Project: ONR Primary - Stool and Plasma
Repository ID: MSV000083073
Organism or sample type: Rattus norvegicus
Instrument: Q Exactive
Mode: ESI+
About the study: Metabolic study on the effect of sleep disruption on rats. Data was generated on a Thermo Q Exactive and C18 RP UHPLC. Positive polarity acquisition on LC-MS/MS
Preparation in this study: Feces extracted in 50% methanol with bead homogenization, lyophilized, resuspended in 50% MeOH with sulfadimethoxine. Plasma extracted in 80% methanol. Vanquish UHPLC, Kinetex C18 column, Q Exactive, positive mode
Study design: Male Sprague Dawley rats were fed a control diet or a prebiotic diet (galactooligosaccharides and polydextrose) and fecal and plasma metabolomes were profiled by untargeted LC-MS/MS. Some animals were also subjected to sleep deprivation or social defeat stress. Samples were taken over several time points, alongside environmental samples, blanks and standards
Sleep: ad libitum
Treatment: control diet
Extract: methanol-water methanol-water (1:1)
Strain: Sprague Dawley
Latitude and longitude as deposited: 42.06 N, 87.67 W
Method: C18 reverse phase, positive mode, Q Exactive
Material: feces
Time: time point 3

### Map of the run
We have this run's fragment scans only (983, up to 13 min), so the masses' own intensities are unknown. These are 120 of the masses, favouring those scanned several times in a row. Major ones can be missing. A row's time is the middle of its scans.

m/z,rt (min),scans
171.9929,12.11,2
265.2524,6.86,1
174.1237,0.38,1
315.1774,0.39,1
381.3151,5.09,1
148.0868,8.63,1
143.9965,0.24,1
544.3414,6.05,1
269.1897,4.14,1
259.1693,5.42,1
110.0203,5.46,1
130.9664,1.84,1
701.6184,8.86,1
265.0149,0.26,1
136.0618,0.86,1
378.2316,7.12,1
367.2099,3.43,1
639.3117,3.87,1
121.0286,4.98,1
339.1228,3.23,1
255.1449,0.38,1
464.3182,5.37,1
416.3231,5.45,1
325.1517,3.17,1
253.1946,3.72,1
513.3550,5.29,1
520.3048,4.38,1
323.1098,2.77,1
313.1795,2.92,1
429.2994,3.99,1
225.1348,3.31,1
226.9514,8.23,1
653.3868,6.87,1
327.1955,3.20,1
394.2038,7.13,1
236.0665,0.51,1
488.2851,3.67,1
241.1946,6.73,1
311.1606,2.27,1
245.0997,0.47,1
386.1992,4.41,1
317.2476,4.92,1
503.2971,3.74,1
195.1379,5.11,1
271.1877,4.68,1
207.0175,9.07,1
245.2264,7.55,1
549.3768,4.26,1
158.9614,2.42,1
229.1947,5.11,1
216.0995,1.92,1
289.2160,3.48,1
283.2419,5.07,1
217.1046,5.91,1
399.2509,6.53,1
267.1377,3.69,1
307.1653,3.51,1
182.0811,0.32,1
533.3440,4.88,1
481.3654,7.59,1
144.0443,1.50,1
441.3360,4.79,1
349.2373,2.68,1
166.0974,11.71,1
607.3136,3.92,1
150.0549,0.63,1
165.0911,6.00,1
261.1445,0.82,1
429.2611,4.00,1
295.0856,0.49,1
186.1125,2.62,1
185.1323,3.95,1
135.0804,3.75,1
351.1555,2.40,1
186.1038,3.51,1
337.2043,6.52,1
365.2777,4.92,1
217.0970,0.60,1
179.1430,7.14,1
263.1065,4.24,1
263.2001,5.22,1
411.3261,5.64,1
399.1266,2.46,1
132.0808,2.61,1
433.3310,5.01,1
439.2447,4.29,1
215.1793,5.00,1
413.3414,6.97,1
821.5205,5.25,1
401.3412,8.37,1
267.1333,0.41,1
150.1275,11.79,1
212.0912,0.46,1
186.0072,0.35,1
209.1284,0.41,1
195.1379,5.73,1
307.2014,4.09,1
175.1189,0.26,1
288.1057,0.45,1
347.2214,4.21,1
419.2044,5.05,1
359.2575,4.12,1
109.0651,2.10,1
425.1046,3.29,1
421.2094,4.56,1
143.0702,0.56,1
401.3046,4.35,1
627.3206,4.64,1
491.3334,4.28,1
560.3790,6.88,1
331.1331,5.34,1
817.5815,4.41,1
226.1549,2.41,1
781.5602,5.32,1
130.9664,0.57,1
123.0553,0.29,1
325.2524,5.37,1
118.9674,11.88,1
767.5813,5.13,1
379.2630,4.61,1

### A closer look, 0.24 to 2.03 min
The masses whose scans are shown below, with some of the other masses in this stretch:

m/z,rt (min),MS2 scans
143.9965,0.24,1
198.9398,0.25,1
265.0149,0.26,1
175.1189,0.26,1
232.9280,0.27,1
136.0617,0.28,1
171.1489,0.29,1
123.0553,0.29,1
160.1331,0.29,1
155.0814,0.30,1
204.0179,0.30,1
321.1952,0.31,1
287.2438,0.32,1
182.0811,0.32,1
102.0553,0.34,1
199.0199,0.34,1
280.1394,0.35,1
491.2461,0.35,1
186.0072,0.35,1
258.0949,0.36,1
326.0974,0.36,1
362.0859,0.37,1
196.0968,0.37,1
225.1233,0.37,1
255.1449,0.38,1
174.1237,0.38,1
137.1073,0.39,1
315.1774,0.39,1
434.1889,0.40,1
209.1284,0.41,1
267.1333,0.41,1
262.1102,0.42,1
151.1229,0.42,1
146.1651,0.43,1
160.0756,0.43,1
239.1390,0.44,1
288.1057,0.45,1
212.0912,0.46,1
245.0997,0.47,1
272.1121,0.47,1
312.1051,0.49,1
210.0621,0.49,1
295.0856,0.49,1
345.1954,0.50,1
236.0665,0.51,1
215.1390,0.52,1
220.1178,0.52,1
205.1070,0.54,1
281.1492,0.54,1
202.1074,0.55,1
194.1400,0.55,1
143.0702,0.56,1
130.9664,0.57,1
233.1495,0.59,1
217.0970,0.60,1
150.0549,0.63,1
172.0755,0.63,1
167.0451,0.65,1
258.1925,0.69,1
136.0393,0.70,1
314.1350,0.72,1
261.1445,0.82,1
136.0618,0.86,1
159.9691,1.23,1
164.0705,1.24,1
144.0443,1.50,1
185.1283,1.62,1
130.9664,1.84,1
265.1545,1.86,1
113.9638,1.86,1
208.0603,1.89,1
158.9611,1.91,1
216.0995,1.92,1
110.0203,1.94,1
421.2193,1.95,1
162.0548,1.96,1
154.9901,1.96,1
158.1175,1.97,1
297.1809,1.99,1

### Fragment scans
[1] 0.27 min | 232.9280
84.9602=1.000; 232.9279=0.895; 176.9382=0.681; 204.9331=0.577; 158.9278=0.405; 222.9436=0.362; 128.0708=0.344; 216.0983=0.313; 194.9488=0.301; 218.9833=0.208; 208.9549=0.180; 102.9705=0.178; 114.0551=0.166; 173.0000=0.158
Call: Reads as inorganic or metal-containing ion. Estimated probability 0.80.

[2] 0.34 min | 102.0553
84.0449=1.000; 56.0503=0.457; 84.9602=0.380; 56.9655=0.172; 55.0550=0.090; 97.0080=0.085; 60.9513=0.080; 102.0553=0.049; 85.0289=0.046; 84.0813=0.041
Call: Tentative composition C4H8NO2+. This ion alone may not settle the call. Estimated probability 0.79.
Peak formulas, by exact mass:
- 102.0553 C4H8NO2+ (precursor)
- 85.0289 C4H5O2+
- 84.0449 C4H6NO+
- 56.0503 C3H6N+

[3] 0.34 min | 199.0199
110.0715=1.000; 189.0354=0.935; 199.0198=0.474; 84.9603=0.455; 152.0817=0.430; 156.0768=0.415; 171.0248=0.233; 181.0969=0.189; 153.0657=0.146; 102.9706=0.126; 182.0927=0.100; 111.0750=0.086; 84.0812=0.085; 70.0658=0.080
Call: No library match. No confident formula. Precursor loses CO to 171.0248.

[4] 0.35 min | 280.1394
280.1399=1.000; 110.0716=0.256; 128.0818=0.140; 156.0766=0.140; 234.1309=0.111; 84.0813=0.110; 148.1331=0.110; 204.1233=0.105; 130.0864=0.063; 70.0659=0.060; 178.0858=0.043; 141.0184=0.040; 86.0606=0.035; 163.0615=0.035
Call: Tentative composition C11H22NO7+.

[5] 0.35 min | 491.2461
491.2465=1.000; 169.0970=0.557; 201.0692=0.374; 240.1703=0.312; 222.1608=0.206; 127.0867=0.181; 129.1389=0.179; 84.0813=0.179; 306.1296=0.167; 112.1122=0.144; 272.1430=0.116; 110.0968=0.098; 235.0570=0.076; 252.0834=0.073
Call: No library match. No confident formula. Low-mass fragments fit 169.0970 C8H13N2O2+, 129.1389 C7H17N2+, 127.0867 C6H11N2O+, 112.1122 C7H14N+, 110.0968 C7H12N+, 84.0813 C5H10N+. Commonly read as 84.0813 (lysine or pipecolate immonium), though other structures fit.

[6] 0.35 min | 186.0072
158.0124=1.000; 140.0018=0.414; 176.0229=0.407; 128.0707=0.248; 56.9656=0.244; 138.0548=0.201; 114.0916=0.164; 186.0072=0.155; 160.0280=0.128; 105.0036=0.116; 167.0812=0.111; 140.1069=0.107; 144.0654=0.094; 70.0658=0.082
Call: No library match. No confident formula. Precursor loses CO to 158.0124, CH2O2 to 140.0018, C5H7NO3 to 56.9656.

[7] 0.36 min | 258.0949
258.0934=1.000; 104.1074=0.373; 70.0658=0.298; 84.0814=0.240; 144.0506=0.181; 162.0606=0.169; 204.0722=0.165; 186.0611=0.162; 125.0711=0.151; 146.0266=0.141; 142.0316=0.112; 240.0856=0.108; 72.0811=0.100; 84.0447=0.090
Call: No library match. No confident formula. Precursor loses H2O to 240.0856. Low-mass fragments fit 125.0711 C6H9N2O+, 104.1074 C5H14NO+, 84.0814 C5H10N+, 84.0447 C4H6NO+, 72.0811 C4H10N+. Commonly read as 104.1074 (choline), 84.0814 (lysine or pipecolate immonium), 84.0447 (glutamate or glutamine fragment), though other structures fit.

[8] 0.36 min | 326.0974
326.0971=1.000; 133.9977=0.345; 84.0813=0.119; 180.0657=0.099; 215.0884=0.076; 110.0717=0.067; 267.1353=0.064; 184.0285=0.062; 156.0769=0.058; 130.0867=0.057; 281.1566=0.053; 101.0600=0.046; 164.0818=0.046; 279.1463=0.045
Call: Tentative composition C9H22NNaO8P+. This ion alone may not settle the call. Estimated probability 0.82.
Peak formulas, by exact mass:
- 326.0971 C9H22NNaO8P+ (precursor)
- 215.0884 C8H16NaO5+
- 184.0285 C8H9O3P+•
- 133.9977 CH6NNaO3P+
- 130.0867 C6H12NO2+
- 101.0600 C5H9O2+
- 84.0813 C5H10N+

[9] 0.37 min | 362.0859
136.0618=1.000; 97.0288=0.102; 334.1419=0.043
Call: C11H17N5O7P+; most likely C11H16N5O7P as [M+H]+. No structure assigned. Estimated probability 0.98.
Chance of each structure for C11H16N5O7P [M+H]+:
- 21% COP(=O)(O)OCC1OC(n2cnc3c(N)ncnc32)C(O)C1O
- 4% 2'-O-methyladenosine 5'-monophosphate, COC1C(O)C(COP(=O)(O)O)OC1n1cnc2c(N)ncnc21
- 75% other
Peak formulas, by exact mass:
- 136.0618 C5H6N5+
- 97.0288 C5H5O2+

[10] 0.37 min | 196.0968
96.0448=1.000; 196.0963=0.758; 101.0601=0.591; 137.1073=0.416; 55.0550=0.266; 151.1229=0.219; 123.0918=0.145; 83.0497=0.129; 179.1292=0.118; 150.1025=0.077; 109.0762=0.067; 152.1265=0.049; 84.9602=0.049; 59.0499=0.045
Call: C10H14NO3+; most likely C10H13NO3 as [M+H]+. No structure assigned. Estimated probability 0.75.
Chance of each structure for C10H13NO3 [M+H]+:
- 10% 5-(4-oxo-1-pyridinyl)pentanoic acid, O=C(O)CCCCn1ccc(=O)cc1
- 90% other
Peak formulas, by exact mass:
- 196.0963 C10H14NO3+ (precursor)
- 101.0601 C5H9O2+
- 96.0448 C5H6NO+
- 83.0497 C5H7O+
- 59.0499 C3H7O+
- 55.0550 C4H7+

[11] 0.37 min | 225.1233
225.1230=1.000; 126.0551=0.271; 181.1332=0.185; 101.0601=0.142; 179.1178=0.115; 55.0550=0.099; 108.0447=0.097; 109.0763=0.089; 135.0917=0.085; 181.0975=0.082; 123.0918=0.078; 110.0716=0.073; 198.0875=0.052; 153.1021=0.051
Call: C11H17N2O3+; most likely C11H16N2O3 as [M+H]+. No structure assigned. Estimated probability 0.73.
Peak formulas, by exact mass:
- 225.1230 C11H17N2O3+ (precursor)
- 181.1332 C10H17N2O+
- 181.0975 C9H13N2O2+
- 179.1178 C10H15N2O+
- 153.1021 C8H13N2O+
- 135.0917 C8H11N2+
- 126.0551 C6H8NO2+
- 123.0918 C7H11N2+
- 109.0763 C6H9N2+
- 108.0447 C6H6NO+
- 101.0601 C5H9O2+
- 55.0550 C4H7+

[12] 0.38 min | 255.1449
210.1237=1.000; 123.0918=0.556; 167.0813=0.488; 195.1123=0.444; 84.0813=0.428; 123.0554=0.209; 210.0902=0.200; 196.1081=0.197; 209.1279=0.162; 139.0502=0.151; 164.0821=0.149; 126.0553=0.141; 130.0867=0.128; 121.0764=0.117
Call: Tentative composition C11H19N4O3+. Estimated probability 0.70.
Peak formulas, by exact mass:
- 210.1237 C10H16N3O2+
- 196.1081 C9H14N3O2+
- 195.1123 C10H15N2O2+
- 167.0813 C8H11N2O2+
- 164.0821 C8H10N3O+
- 139.0502 C6H7N2O2+
- 130.0867 C6H12NO2+
- 126.0553 C6H8NO2+
- 123.0918 C7H11N2+
- 123.0554 C6H7N2O+
- 121.0764 C7H9N2+
- 84.0813 C5H10N+

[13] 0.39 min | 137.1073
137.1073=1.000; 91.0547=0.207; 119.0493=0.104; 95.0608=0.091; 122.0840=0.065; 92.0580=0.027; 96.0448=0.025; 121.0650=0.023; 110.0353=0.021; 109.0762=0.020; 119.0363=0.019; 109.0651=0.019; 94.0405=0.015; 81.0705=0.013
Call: C8H13N2+; most likely C8H12N2 as [M+H]+. No structure assigned. Estimated probability 0.80.
Chance of each structure for C8H12N2 [M+H]+:
- 6% 2-Isopropyl-5-methylpyrazine, Cc1cnc(C(C)C)cn1
- 3% 2,6-Diethylpyrazine, CCc1cncc(CC)n1
- 3% 2,5-diethylpyrazine, CCc1cnc(CC)cn1
- 88% other
Peak formulas, by exact mass:
- 137.1073 C8H13N2+ (precursor)
- 122.0840 C7H10N2+•
- 109.0762 C6H9N2+
- 95.0608 C5H7N2+
- 91.0547 C7H7+
- 81.0705 C6H9+

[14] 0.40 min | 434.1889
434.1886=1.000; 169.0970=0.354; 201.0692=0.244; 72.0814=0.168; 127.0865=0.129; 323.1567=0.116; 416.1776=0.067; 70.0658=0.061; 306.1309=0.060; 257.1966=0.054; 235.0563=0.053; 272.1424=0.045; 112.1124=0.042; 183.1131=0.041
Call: C17H32N5O4S2+; most likely C17H31N5O4S2 as [M+H]+. No structure assigned. Estimated probability 0.87.
Peak formulas, by exact mass:
- 434.1886 C17H32N5O4S2+ (precursor)
- 323.1567 C12H27N4O2S2+
- 306.1309 C12H24N3O2S2+
- 272.1424 C12H22N3O2S+
- 257.1966 C12H25N4O2+
- 201.0692 C8H13N2O2S+
- 183.1131 C9H15N2O2+
- 169.0970 C8H13N2O2+
- 127.0865 C6H11N2O+
- 112.1124 C7H14N+
- 72.0814 C4H10N+
- 70.0658 C4H8N+

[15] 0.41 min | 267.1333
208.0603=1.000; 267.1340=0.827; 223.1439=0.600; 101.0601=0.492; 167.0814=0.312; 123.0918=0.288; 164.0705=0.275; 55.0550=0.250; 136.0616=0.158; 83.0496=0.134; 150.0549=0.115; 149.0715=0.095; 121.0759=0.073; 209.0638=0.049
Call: Tentative composition C13H19N2O4+. This ion alone may not settle the call. Estimated probability 0.54.
Peak formulas, by exact mass:
- 267.1340 C13H19N2O4+ (precursor)
- 223.1439 C12H19N2O2+
- 208.0603 C10H10NO4+
- 167.0814 C8H11N2O2+
- 164.0705 C9H10NO2+
- 150.0549 C8H8NO2+
- 149.0715 C8H9N2O+
- 123.0918 C7H11N2+
- 121.0759 C7H9N2+
- 101.0601 C5H9O2+
- 83.0496 C5H7O+
- 55.0550 C4H7+

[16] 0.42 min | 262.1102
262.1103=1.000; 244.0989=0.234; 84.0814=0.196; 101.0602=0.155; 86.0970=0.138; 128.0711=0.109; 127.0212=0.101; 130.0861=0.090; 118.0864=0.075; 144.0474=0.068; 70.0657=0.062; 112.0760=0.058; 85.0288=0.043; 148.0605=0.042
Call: Tentative composition C11H20NO4S+. A better scan would help confirm this. Estimated probability 0.72.
Peak formulas, by exact mass:
- 262.1103 C11H20NO4S+ (precursor)
- 148.0605 C5H10NO4+
- 144.0474 C6H10NOS+
- 130.0861 C6H12NO2+
- 128.0711 C6H10NO2+
- 127.0212 C6H7OS+
- 118.0864 C5H12NO2+
- 112.0760 C6H10NO+
- 101.0602 C5H9O2+
- 86.0970 C5H12N+
- 85.0288 C4H5O2+
- 84.0814 C5H10N+
- 70.0657 C4H8N+

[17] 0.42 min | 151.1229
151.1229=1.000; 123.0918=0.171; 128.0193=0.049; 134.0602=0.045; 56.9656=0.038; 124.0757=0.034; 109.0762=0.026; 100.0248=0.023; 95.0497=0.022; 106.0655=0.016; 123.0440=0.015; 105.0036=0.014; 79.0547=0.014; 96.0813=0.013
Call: Tentative composition C9H15N2+.

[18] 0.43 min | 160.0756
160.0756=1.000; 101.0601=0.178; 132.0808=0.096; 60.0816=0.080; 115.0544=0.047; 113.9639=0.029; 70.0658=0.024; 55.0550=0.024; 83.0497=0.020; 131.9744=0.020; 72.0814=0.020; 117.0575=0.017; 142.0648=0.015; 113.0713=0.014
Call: C10H10NO+; most likely C10H9NO as [M+H]+. No structure assigned.

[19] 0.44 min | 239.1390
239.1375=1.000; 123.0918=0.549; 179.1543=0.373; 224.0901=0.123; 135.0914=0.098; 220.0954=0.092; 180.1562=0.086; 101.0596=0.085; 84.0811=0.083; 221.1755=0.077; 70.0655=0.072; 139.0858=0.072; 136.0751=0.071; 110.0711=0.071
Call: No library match. Candidate ion formulas, none certain: C12H19N2O3+ 0.86. Top candidate: [M+H]+ of C12H18N2O3. If C12H19N2O3+: peaks explained: 139.0858 C7H11N2O+, 136.0751 C8H10NO+, 135.0914 C8H11N2+, 123.0918 C7H11N2+, 101.0596 C5H9O2+, 84.0811 C5H10N+, 70.0655 C4H8N+.

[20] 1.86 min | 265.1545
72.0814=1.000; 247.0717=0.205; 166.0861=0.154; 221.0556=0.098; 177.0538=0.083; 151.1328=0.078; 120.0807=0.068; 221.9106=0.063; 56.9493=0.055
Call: Tentatively Valylphenylalanine, CC(C)C(N)C(=O)NC(Cc1ccccc1)C(=O)O or a related isomer (C14H20N2O3, [M+H]+). Estimated probability 0.51.
Peak formulas, by exact mass:
- 166.0861 C9H12NO2+
- 120.0807 C8H10N+
- 72.0814 C4H10N+

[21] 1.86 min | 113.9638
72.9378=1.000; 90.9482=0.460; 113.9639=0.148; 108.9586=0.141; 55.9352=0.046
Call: Likely iron adduct ion: FeC2H4NO+. Estimated probability 0.97.

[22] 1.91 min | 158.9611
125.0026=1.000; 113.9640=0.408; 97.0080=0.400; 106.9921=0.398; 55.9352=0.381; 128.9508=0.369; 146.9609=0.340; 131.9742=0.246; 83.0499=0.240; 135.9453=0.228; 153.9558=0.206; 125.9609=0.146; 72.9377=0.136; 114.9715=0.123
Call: Reads as inorganic or metal-containing ion. Estimated probability 0.80.

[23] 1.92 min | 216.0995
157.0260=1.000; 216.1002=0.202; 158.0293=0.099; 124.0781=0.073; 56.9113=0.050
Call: C11H15NNaO2+; most likely C11H15NO2 as [M+Na]+. No structure assigned. Estimated probability 0.83.
Peak formulas, by exact mass:
- 216.1002 C11H15NNaO2+ (precursor)
- 157.0260 C8H6NaO2+

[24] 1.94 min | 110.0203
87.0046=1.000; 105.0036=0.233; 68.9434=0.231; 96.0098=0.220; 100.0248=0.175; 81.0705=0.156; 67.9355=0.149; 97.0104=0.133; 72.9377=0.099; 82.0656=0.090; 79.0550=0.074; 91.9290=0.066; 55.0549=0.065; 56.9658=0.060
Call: Reads as inorganic or metal-containing ion. A better scan would help confirm this. Estimated probability 0.90.

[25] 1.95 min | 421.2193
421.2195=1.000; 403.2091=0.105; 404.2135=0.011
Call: C21H34NaO7+; most likely C21H34O7 as [M+Na]+. No structure assigned. Estimated probability 0.98.
Peak formulas, by exact mass:
- 421.2195 C21H34NaO7+ (precursor)
- 403.2091 C21H32NaO6+

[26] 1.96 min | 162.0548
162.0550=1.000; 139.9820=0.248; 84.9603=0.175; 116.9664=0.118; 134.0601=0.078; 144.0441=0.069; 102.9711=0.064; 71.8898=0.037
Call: Tentative composition C9H8NO2+. Possibly formed in the source.

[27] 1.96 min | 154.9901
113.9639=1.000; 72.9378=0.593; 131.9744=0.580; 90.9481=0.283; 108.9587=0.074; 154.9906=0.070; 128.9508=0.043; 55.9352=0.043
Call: Reads as inorganic or metal-containing ion. Estimated probability 0.80.

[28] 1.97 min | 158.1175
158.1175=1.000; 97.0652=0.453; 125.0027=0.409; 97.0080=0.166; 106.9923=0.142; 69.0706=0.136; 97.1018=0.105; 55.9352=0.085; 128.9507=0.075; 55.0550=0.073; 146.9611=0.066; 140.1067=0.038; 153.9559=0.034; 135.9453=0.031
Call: Ion formula C8H16NO2+; adduct and structure open. A better scan would help confirm this.

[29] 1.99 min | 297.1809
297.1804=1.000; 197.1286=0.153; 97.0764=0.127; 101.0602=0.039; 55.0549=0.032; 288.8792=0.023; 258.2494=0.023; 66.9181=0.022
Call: Tentative composition C15H25N2O4+. Estimated probability 0.81.
Peak formulas, by exact mass:
- 297.1804 C15H25N2O4+ (precursor)
- 197.1286 C10H17N2O2+
- 101.0602 C5H9O2+
- 97.0764 C5H9N2+
- 55.0549 C4H7+

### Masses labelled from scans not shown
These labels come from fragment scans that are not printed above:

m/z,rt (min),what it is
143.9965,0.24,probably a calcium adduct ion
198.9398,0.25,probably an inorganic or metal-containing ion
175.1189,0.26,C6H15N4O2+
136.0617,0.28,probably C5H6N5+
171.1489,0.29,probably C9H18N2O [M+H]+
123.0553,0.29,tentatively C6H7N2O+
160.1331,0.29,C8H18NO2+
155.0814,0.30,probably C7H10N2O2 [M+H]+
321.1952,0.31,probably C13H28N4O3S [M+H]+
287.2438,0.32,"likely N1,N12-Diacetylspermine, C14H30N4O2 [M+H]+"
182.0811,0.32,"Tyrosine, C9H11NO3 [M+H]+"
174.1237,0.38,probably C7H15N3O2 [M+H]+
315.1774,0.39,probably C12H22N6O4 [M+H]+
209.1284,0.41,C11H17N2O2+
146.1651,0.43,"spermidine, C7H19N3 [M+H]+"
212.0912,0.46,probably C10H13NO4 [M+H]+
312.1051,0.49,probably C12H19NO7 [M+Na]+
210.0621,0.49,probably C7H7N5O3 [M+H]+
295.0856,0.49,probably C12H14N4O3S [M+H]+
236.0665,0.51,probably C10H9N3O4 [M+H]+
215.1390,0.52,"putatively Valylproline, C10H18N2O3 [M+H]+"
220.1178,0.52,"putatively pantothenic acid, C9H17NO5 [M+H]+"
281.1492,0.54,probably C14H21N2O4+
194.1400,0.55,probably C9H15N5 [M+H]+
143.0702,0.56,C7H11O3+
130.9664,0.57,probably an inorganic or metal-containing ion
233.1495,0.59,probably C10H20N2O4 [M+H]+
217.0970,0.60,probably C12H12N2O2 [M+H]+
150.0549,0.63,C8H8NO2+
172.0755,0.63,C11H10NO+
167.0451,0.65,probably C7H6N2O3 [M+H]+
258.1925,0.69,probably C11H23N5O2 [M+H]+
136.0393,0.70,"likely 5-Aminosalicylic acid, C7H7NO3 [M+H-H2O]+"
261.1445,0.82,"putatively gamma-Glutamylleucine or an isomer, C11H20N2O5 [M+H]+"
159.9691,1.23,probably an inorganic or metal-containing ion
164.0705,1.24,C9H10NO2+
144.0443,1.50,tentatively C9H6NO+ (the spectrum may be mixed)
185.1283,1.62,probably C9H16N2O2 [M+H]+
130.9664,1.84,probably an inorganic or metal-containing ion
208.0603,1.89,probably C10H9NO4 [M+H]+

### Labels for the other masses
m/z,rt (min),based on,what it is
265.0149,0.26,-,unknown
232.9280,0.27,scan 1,probably an inorganic or metal-containing ion
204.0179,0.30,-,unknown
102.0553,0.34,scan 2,tentatively C4H8NO2+
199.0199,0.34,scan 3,unknown
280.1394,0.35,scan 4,tentatively C11H22NO7+
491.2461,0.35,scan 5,unknown
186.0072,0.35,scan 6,unknown
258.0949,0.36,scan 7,unknown
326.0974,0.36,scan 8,tentatively C9H22NNaO8P+
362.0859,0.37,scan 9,probably C11H16N5O7P [M+H]+
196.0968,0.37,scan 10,probably C10H13NO3 [M+H]+
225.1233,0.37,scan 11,probably C11H16N2O3 [M+H]+
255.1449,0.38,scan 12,tentatively C11H19N4O3+
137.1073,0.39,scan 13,probably C8H12N2 [M+H]+
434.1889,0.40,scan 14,probably C17H31N5O4S2 [M+H]+
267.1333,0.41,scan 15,tentatively C13H19N2O4+
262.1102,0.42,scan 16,tentatively C11H20NO4S+
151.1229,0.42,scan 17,tentatively C9H15N2+
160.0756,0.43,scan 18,probably C10H9NO [M+H]+
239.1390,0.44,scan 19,unknown
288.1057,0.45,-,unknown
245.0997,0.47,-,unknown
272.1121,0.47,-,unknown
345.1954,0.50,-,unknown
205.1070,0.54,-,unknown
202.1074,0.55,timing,probably [M+H-H2O]+ of the molecule that gives 220.1178 (putatively pantothenic acid)
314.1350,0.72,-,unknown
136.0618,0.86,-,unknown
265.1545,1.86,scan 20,"tentatively Valylphenylalanine or an isomer, C14H20N2O3 [M+H]+"
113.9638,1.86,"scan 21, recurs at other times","probably an iron adduct ion (perhaps background, or a peak's tail)"
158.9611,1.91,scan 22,probably an inorganic or metal-containing ion
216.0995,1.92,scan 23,probably C11H15NO2 [M+Na]+
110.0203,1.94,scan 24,probably an inorganic or metal-containing ion
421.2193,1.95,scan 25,probably C21H34O7 [M+Na]+
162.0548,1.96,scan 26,tentatively C9H8NO2+
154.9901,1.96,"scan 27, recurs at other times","probably an inorganic or metal-containing ion (perhaps background, or a peak's tail)"
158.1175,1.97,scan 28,probably C8H16NO2+
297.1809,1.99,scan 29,tentatively C15H25N2O4+

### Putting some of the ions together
- At 0.52 min, 2 masses probably come from one molecule, putatively pantothenic acid (C9H17NO5): 220.1178 [M+H]+ and 202.1074 [M+H-H2O]+.